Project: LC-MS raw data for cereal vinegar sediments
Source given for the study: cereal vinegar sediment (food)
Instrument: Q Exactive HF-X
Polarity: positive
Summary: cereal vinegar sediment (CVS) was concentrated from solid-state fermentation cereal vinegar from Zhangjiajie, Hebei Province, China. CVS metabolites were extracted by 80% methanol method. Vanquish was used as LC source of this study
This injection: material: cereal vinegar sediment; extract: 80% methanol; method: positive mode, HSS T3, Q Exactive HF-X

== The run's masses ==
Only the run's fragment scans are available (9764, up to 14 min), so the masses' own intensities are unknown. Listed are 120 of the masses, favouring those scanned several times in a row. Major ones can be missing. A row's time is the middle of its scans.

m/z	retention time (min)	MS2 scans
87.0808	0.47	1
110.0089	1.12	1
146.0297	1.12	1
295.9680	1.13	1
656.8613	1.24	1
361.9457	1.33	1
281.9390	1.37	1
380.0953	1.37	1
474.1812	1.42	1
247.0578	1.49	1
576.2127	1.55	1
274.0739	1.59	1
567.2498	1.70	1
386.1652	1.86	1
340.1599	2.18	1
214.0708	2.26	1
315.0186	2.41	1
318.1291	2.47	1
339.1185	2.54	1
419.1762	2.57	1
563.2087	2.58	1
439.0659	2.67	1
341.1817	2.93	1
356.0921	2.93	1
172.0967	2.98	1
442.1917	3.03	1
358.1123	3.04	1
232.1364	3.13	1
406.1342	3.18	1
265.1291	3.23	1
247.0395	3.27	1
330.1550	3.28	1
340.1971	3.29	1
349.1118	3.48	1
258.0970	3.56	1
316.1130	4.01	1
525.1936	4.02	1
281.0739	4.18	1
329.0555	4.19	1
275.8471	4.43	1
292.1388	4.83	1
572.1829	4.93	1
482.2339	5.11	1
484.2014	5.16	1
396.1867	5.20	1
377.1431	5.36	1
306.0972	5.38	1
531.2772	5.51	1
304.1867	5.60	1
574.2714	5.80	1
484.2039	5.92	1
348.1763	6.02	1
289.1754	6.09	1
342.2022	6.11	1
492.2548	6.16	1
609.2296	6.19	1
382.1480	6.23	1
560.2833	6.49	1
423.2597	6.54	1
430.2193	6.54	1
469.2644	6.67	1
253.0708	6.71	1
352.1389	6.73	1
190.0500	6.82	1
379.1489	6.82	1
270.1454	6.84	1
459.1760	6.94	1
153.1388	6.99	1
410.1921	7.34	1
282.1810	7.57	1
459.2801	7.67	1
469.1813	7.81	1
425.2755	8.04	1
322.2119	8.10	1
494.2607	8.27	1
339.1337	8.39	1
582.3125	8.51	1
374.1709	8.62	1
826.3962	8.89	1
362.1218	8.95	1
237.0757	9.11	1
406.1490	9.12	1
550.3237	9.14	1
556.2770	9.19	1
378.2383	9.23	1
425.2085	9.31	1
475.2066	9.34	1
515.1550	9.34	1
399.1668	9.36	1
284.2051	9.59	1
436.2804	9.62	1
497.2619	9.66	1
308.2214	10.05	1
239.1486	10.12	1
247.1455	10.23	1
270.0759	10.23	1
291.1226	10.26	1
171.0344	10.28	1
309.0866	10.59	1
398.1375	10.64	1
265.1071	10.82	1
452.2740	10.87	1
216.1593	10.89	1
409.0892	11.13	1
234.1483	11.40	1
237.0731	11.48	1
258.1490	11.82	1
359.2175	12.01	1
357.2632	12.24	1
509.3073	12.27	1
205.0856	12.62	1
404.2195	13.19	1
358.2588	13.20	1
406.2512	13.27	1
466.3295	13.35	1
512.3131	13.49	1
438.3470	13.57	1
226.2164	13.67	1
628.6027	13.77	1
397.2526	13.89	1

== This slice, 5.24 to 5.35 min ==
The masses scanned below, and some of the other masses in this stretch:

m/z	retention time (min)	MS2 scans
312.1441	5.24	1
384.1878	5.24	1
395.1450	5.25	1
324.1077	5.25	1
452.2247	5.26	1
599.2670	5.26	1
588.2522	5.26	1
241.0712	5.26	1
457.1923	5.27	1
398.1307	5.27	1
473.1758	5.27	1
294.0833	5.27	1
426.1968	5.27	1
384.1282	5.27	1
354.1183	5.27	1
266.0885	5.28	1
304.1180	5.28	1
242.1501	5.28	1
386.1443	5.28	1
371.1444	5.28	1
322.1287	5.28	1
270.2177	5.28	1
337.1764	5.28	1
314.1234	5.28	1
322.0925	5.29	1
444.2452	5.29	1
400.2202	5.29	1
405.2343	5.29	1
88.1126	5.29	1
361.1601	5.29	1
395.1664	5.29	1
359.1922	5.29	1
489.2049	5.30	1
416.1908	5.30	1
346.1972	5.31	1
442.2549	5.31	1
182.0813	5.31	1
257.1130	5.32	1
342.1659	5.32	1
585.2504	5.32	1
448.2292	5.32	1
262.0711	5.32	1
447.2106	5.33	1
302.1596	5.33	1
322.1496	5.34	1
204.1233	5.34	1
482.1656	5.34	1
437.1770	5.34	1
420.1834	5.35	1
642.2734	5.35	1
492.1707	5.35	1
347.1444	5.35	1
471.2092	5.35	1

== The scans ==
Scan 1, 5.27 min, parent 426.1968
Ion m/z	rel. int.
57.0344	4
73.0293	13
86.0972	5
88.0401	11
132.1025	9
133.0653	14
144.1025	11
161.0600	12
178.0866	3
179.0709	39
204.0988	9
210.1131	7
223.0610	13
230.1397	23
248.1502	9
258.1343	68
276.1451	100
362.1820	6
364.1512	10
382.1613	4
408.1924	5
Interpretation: Ion C17H32NO11+, likely [M+H]+ of C17H31NO11; structure open. Estimated probability 0.99.
Fragment ions: 57.0344 C3H5O+; 73.0293 C3H5O2+; 86.0972 C5H12N+; 88.0401 C3H6NO2+; 132.1025 C6H14NO2+; 133.0653 C9H9O+; 144.1025 C7H14NO2+; 161.0600 C10H9O2+; 179.0709 C10H11O3+; 210.1131 C11H16NO3+; 223.0610 C11H11O5+; 230.1397 C11H20NO4+ (C6H12O7 lost); 248.1502 C11H22NO5+ (C6H10O6 lost); 258.1343 C12H20NO5+ (C5H12O6 lost); 276.1451 C12H22NO6+ (C5H10O5 lost); 362.1820 C16H28NO8+ (CH2O2 + H2O lost)

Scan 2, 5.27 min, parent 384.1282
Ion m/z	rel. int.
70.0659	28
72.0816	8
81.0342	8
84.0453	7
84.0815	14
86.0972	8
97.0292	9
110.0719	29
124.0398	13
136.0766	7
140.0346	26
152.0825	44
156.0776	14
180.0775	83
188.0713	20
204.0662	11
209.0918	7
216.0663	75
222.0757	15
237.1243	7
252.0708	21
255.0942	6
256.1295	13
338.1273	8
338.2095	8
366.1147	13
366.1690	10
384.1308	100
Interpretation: Losses from the precursor: C6H10O5 to 222.0757, C6H12O6 to 204.0662. By mass alone: 156.0776 C6H10N3O2+, 152.0825 C7H10N3O+, 140.0346 C6H6NO3+, 136.0766 C8H10NO+, 124.0398 C6H6NO2+, 110.0719 C5H8N3+, 97.0292 C5H5O2+, 86.0972 C5H12N+, 84.0815 C5H10N+, 84.0453 C4H6NO+, 81.0342 C5H5O+, 72.0816 C4H10N+, 70.0659 C4H8N+. Commonly read as 110.0719 (histidine immonium), 84.0815 (lysine or pipecolate immonium), 70.0659 (proline immonium), though other structures fit. Formula: undetermined. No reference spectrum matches.

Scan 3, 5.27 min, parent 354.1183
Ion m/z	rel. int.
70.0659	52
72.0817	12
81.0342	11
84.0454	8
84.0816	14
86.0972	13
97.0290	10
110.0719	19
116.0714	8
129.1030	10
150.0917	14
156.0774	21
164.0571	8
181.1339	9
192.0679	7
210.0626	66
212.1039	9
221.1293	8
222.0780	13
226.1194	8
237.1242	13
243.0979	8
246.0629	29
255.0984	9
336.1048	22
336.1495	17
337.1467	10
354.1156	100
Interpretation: Losses from the precursor: C5H8O4 to 222.0780. By mass alone: 164.0571 C6H6N5O+, 156.0774 C6H10N3O2+, 150.0917 C9H12NO+, 129.1030 C6H13N2O+, 116.0714 C5H10NO2+, 110.0719 C5H8N3+, 97.0290 C5H5O2+, 86.0972 C5H12N+, 84.0816 C5H10N+, 81.0342 C5H5O+, 70.0659 C4H8N+. Commonly read as 110.0719 (histidine immonium), 86.0972 (leucine or isoleucine immonium), 84.0816 (lysine or pipecolate immonium), though other structures fit. Formula: undetermined. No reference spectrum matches.

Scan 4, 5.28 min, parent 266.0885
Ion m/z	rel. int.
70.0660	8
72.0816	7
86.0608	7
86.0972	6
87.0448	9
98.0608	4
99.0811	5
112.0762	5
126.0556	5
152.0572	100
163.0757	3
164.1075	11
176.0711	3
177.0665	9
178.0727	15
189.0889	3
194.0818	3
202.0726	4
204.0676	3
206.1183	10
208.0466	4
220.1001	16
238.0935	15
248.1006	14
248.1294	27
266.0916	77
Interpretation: By mass alone: 126.0556 C6H8NO2+, 87.0448 C4H7O2+, 86.0608 C4H8NO+, 72.0816 C4H10N+, 70.0660 C4H8N+. Formula: undetermined. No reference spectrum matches.

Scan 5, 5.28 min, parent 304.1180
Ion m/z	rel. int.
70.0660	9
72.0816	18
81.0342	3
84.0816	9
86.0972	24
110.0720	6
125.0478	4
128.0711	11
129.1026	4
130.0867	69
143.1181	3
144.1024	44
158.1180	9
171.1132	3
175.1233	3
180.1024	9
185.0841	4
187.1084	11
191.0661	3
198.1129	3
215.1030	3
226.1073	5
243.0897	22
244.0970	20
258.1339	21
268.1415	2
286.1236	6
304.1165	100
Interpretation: Ranked ion formulas (unconfirmed): C16H18NO5+ 0.88. If right, neutral C16H17NO5, [M+H]+. If C16H18NO5+: fragments: 244.0970 C14H14NO3+, 180.1024 C10H14NO2+, 130.0867 C6H12NO2+, 128.0711 C6H10NO2+, 86.0972 C5H12N+, 84.0816 C5H10N+, 72.0816 C4H10N+, 70.0660 C4H8N+. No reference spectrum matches.

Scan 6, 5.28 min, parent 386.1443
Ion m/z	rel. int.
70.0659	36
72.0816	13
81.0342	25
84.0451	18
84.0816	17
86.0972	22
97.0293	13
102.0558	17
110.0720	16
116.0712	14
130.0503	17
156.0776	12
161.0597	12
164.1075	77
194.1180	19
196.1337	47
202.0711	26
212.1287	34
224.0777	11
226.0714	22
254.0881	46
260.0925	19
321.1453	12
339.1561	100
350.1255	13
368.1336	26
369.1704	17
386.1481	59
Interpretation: Losses from the precursor: 2 H2O to 350.1255. By mass alone: 164.1075 C10H14NO+, 156.0776 C6H10N3O2+, 130.0503 C5H8NO3+, 116.0712 C5H10NO2+, 110.0720 C5H8N3+, 102.0558 C4H8NO2+, 97.0293 C5H5O2+, 86.0972 C5H12N+, 84.0816 C5H10N+, 84.0451 C4H6NO+, 81.0342 C5H5O+, 72.0816 C4H10N+, 70.0659 C4H8N+. Commonly read as 110.0720 (histidine immonium), 86.0972 (leucine or isoleucine immonium), 84.0816 (lysine or pipecolate immonium), though other structures fit. Formula: undetermined. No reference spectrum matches.

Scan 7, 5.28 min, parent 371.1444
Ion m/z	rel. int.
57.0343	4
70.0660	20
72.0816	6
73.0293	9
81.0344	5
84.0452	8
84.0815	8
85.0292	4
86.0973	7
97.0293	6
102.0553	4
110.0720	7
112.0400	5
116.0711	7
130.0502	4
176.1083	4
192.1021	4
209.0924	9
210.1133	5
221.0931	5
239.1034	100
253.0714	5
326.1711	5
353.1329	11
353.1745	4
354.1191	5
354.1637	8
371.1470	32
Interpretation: Composition C16H23N2O8+; not identified further. This ion alone may not settle the call. Estimated probability 0.93.
Fragment ions: 57.0343 C3H5O+; 70.0660 C4H8N+; 72.0816 C4H10N+; 73.0293 C3H5O2+; 81.0344 C5H5O+; 84.0452 C4H6NO+; 84.0815 C5H10N+; 85.0292 C4H5O2+; 86.0973 C5H12N+; 97.0293 C5H5O2+; 102.0553 C4H8NO2+; 112.0400 C5H6NO2+; 116.0711 C5H10NO2+; 209.0924 C10H13N2O3+ (C6H10O5 lost); 210.1133 C11H16NO3+ (C5H7NO5 lost); 221.0931 C11H13N2O3+ (C5H10O5 lost); 239.1034 C11H15N2O4+ (C5H8O4 lost); 253.0714 C12H13O6+ (C4H10N2O2 lost); 354.1191 C16H20NO8+ (NH3 lost); 371.1470 precursor

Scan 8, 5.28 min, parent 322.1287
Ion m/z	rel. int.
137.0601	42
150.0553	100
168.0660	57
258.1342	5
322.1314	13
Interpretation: Ion C16H20NO6+, likely [M+H]+ of C16H19NO6; structure open. Estimated probability 0.76.
Fragment ions: 137.0601 C8H9O2+ (C8H11NO4 lost); 150.0553 C8H8NO2+ (C8H12O4 lost); 168.0660 C8H10NO3+ (C8H10O3 lost); 322.1314 precursor

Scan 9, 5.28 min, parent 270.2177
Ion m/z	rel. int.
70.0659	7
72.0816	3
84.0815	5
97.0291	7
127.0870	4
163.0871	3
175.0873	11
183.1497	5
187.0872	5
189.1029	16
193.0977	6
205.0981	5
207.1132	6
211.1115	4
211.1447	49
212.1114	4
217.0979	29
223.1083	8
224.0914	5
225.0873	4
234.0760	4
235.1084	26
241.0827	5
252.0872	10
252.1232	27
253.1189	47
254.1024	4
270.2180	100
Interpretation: Losses from the precursor: C3H9N to 211.1447. By mass alone: 127.0870 C6H11N2O+, 97.0291 C5H5O2+, 84.0815 C5H10N+, 72.0816 C4H10N+, 70.0659 C4H8N+. Formula: undetermined. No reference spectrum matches.

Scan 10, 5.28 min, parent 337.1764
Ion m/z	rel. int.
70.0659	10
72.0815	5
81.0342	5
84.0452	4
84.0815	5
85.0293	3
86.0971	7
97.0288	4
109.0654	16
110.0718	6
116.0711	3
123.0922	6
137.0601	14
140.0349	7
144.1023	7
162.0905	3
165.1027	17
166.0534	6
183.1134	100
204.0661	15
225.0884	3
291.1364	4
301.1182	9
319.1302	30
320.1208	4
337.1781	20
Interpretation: By mass alone: 165.1027 C9H13N2O+, 144.1023 C7H14NO2+, 140.0349 C6H6NO3+, 123.0922 C7H11N2+, 110.0718 C5H8N3+, 109.0654 C7H9O+, 86.0971 C5H12N+, 84.0815 C5H10N+, 72.0815 C4H10N+, 70.0659 C4H8N+. Formula: undetermined. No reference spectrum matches.

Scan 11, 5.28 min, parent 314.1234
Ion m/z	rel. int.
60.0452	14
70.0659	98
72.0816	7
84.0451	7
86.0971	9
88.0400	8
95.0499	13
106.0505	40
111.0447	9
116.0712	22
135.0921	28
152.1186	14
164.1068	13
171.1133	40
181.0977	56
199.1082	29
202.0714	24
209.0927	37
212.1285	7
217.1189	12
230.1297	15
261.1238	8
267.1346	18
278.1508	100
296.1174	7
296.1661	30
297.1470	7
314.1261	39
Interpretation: Ion formula probably C14H20NO7+. A better scan would help confirm this. Much of the strong signal is not assigned to this ion.

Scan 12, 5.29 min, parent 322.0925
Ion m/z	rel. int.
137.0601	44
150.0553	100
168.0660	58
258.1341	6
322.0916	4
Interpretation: Ion formula probably C15H16NO7+. Estimated probability 0.63.
Fragment ions: 137.0601 C8H9O2+ (C7H7NO5 lost); 150.0553 C8H8NO2+ (C7H8O5 lost); 168.0660 C8H10NO3+ (C7H6O4 lost); 322.0916 precursor

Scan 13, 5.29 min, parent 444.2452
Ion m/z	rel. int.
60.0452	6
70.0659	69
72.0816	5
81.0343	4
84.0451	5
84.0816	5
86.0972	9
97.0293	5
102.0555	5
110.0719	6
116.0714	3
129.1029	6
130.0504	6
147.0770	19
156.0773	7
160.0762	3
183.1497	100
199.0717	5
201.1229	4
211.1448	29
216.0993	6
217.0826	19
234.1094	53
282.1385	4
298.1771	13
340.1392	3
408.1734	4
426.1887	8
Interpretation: By mass alone: 156.0773 C6H10N3O2+, 147.0770 C5H11N2O3+, 130.0504 C5H8NO3+, 129.1029 C6H13N2O+, 110.0719 C5H8N3+, 86.0972 C5H12N+, 84.0816 C5H10N+, 84.0451 C4H6NO+, 70.0659 C4H8N+, 60.0452 C2H6NO+. Commonly read as 70.0659 (proline immonium), though other structures fit. Ranked ion formulas (unconfirmed): C19H34N5O7+ 0.18. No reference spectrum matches.

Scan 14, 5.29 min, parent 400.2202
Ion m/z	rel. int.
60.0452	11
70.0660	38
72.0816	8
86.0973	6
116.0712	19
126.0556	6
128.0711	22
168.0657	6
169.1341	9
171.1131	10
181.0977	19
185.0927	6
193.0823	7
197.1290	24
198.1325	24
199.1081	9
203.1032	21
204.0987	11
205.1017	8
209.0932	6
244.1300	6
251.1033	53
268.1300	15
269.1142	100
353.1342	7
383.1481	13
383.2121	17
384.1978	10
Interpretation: Ion formula probably C17H30N5O6+. A better scan would help confirm this. Estimated probability 0.89.
Fragment ions: 60.0452 C2H6NO+; 70.0660 C4H8N+; 72.0816 C4H10N+; 86.0973 C5H12N+; 116.0712 C5H10NO2+; 126.0556 C6H8NO2+; 128.0711 C6H10NO2+; 168.0657 C8H10NO3+; 169.1341 C9H17N2O+; 171.1131 C8H15N2O2+; 181.0977 C9H13N2O2+; 185.0927 C8H13N2O3+; 193.0823 C6H13N2O5+; 197.1290 C10H17N2O2+; 199.1081 C9H15N2O3+; 203.1032 C8H15N2O4+ (C9H15N3O2 lost); 204.0987 C7H14N3O4+ (C10H16N2O2 lost); 209.0932 C10H13N2O3+ (C7H17N3O3 lost); 244.1300 C10H18N3O4+ (C7H12N2O2 lost); 251.1033 C12H15N2O4+ (C5H15N3O2 lost); 268.1300 C12H18N3O4+ (C5H12N2O2 lost); 269.1142 C12H17N2O5+ (C5H13N3O lost)

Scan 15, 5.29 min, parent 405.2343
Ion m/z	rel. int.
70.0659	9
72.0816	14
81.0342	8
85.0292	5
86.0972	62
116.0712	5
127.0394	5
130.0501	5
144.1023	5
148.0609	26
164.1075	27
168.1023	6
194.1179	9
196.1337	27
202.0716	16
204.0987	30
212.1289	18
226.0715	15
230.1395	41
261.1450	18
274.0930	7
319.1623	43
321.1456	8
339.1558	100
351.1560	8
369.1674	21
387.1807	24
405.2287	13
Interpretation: Ion formula probably C17H33N4O7+. This ion alone may not settle the call. Estimated probability 0.66.
Fragment ions: 70.0659 C4H8N+; 72.0816 C4H10N+; 81.0342 C5H5O+; 85.0292 C4H5O2+; 86.0972 C5H12N+; 116.0712 C5H10NO2+; 127.0394 C6H7O3+; 130.0501 C5H8NO3+; 144.1023 C7H14NO2+; 148.0609 C5H10NO4+; 164.1075 C10H14NO+; 168.1023 C9H14NO2+; 194.1179 C11H16NO2+; 196.1337 C11H18NO2+; 202.0716 C8H12NO5+; 204.0987 C7H14N3O4+; 212.1289 C11H18NO3+ (C6H15N3O4 lost); 230.1395 C11H20NO4+ (C6H13N3O3 lost); 261.1450 C11H21N2O5+ (C6H12N2O2 lost); 274.0930 C11H16NO7+ (C6H17N3 lost); 319.1623 C12H23N4O6+ (C5H10O lost)

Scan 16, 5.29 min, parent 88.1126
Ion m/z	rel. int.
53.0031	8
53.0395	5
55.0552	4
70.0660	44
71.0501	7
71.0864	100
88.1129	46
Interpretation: Losses from the precursor: NH3 to 71.0864. By mass alone: 71.0864 C5H11+. Formula: undetermined. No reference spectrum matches.

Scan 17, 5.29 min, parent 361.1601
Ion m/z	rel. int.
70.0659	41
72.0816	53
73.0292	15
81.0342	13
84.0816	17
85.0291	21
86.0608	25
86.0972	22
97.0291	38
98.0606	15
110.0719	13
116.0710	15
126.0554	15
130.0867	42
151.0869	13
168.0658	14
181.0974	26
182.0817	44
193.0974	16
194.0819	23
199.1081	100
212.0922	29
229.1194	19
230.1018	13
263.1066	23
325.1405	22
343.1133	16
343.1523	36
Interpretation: Ion formula probably C15H25N2O8+. Estimated probability 0.83.
Fragment ions: 70.0659 C4H8N+; 72.0816 C4H10N+; 73.0292 C3H5O2+; 81.0342 C5H5O+; 84.0816 C5H10N+; 85.0291 C4H5O2+; 86.0608 C4H8NO+; 86.0972 C5H12N+; 97.0291 C5H5O2+; 98.0606 C5H8NO+; 116.0710 C5H10NO2+; 126.0554 C6H8NO2+; 130.0867 C6H12NO2+; 151.0869 C8H11N2O+; 168.0658 C8H10NO3+ (C7H15NO5 lost); 181.0974 C9H13N2O2+ (C6H12O6 lost); 182.0817 C9H12NO3+ (C6H13NO5 lost); 193.0974 C10H13N2O2+ (C5H12O6 lost); 194.0819 C10H12NO3+ (C5H13NO5 lost); 199.1081 C9H15N2O3+ (C6H10O5 lost); 212.0922 C10H14NO4+ (C5H11NO4 lost); 229.1194 C10H17N2O4+ (C5H8O4 lost); 325.1405 C15H21N2O6+ (2 H2O lost); 343.1523 C15H23N2O7+ (H2O lost)

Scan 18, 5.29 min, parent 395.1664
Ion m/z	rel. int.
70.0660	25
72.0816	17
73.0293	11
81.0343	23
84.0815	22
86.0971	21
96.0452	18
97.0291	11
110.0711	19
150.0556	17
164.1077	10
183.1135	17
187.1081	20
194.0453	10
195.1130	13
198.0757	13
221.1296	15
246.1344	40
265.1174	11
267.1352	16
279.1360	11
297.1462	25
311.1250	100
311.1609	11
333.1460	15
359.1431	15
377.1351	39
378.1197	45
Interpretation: By mass alone: 164.1077 C10H14NO+, 97.0291 C5H5O2+, 96.0452 C5H6NO+, 86.0971 C5H12N+, 84.0815 C5H10N+, 81.0343 C5H5O+, 73.0293 C3H5O2+, 72.0816 C4H10N+, 70.0660 C4H8N+. Commonly read as 86.0971 (leucine or isoleucine immonium), 84.0815 (lysine or pipecolate immonium), 70.0660 (proline immonium), though other structures fit. Formula: undetermined. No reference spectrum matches.

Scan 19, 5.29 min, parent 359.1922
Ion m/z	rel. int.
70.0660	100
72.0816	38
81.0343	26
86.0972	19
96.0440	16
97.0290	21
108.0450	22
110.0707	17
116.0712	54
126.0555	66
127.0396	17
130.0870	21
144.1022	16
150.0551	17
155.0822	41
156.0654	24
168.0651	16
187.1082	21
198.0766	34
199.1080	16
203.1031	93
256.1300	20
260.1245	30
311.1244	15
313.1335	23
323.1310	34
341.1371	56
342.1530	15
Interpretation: Ion formula probably C15H27N4O6+. This ion alone may not settle the call. Estimated probability 0.82.
Fragment ions: 70.0660 C4H8N+; 72.0816 C4H10N+; 81.0343 C5H5O+; 86.0972 C5H12N+; 96.0440 C5H6NO+; 97.0290 C5H5O2+; 108.0450 C6H6NO+; 116.0712 C5H10NO2+; 126.0555 C6H8NO2+; 127.0396 C6H7O3+; 130.0870 C6H12NO2+; 144.1022 C7H14NO2+; 150.0551 C8H8NO2+; 155.0822 C7H11N2O2+; 156.0654 C7H10NO3+; 168.0651 C6H8N4O2+•; 187.1082 C8H15N2O3+ (C7H12N2O3 lost); 198.0766 C9H12NO4+ (C6H15N3O2 lost); 199.1080 C9H15N2O3+ (C6H12N2O3 lost); 203.1031 C8H15N2O4+ (C7H12N2O2 lost); 256.1300 C11H18N3O4+ (C4H9NO2 lost); 260.1245 C10H18N3O5+ (C5H9NO lost)

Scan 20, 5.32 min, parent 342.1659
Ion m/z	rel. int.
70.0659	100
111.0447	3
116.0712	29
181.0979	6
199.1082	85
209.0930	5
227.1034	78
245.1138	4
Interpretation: [M+H]+ of C15H23N3O6; probably Pro-Glu-Pro, O=C(O)CCC(NC(=O)C1CCCN1)C(=O)N1CCCC1C(=O)O or a near isomer. Estimated probability 0.73. Likely class: Polypeptides.
Fragment ions: 70.0659 C4H8N+; 116.0712 C5H10NO2+; 181.0979 C9H13N2O2+ (C6H11NO4 lost); 199.1082 C9H15N2O3+ (C6H9NO3 lost); 209.0930 C10H13N2O3+ (C5H11NO3 lost); 227.1034 C10H15N2O4+ (C5H9NO2 lost); 245.1138 C10H17N2O5+ (C5H7NO lost)

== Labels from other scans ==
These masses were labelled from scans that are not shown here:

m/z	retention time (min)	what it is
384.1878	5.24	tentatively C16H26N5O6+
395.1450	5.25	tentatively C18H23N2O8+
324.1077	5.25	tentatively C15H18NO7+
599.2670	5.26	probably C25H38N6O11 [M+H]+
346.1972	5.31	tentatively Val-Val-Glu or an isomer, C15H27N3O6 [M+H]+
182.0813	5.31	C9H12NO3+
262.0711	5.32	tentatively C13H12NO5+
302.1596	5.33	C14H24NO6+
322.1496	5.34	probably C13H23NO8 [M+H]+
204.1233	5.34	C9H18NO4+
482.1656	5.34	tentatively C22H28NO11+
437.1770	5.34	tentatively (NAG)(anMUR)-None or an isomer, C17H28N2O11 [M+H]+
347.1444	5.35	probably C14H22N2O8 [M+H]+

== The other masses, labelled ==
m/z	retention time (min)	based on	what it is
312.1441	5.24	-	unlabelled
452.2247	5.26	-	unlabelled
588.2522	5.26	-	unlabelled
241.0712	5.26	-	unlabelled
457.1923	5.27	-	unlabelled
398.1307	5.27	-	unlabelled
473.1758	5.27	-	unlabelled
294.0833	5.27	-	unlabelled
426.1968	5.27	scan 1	probably C17H31NO11 [M+H]+
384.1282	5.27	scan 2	unlabelled
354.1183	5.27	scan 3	unlabelled
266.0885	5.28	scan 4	unlabelled
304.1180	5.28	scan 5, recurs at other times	unlabelled (perhaps background, or a peak's tail)
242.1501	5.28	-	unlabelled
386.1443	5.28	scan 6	unlabelled
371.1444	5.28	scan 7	probably C16H23N2O8+
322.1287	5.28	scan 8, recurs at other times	probably C16H19NO6 [M+H]+ (perhaps background, or a peak's tail)
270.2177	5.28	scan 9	unlabelled
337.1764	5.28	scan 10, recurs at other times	unlabelled (perhaps background, or a peak's tail)
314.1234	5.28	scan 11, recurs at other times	tentatively C14H20NO7+ (the spectrum may be mixed) (perhaps background, or a peak's tail)
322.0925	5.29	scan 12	tentatively C15H16NO7+
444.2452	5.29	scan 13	unlabelled
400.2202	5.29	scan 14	tentatively C17H30N5O6+
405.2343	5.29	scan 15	tentatively C17H33N4O7+
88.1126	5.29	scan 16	unlabelled
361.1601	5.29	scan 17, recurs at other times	tentatively C15H25N2O8+ (perhaps background, or a peak's tail)
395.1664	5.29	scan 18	unlabelled
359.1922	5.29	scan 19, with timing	probably [M+NH4]+ of the molecule that gives 342.1659 (likely Pro-Glu-Pro or an isomer)
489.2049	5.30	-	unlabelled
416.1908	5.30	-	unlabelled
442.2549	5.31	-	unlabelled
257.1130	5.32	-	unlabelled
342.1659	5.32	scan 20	likely Pro-Glu-Pro or an isomer, C15H23N3O6 [M+H]+
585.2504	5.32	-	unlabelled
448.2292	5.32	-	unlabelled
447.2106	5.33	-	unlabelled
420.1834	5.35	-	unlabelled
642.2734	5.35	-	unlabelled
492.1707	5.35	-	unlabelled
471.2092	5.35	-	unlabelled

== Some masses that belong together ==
- At 5.32 min, 2 masses probably come from one molecule, likely Pro-Glu-Pro or an isomer (C15H23N3O6): 342.1659 [M+H]+ and 359.1922 [M+NH4]+.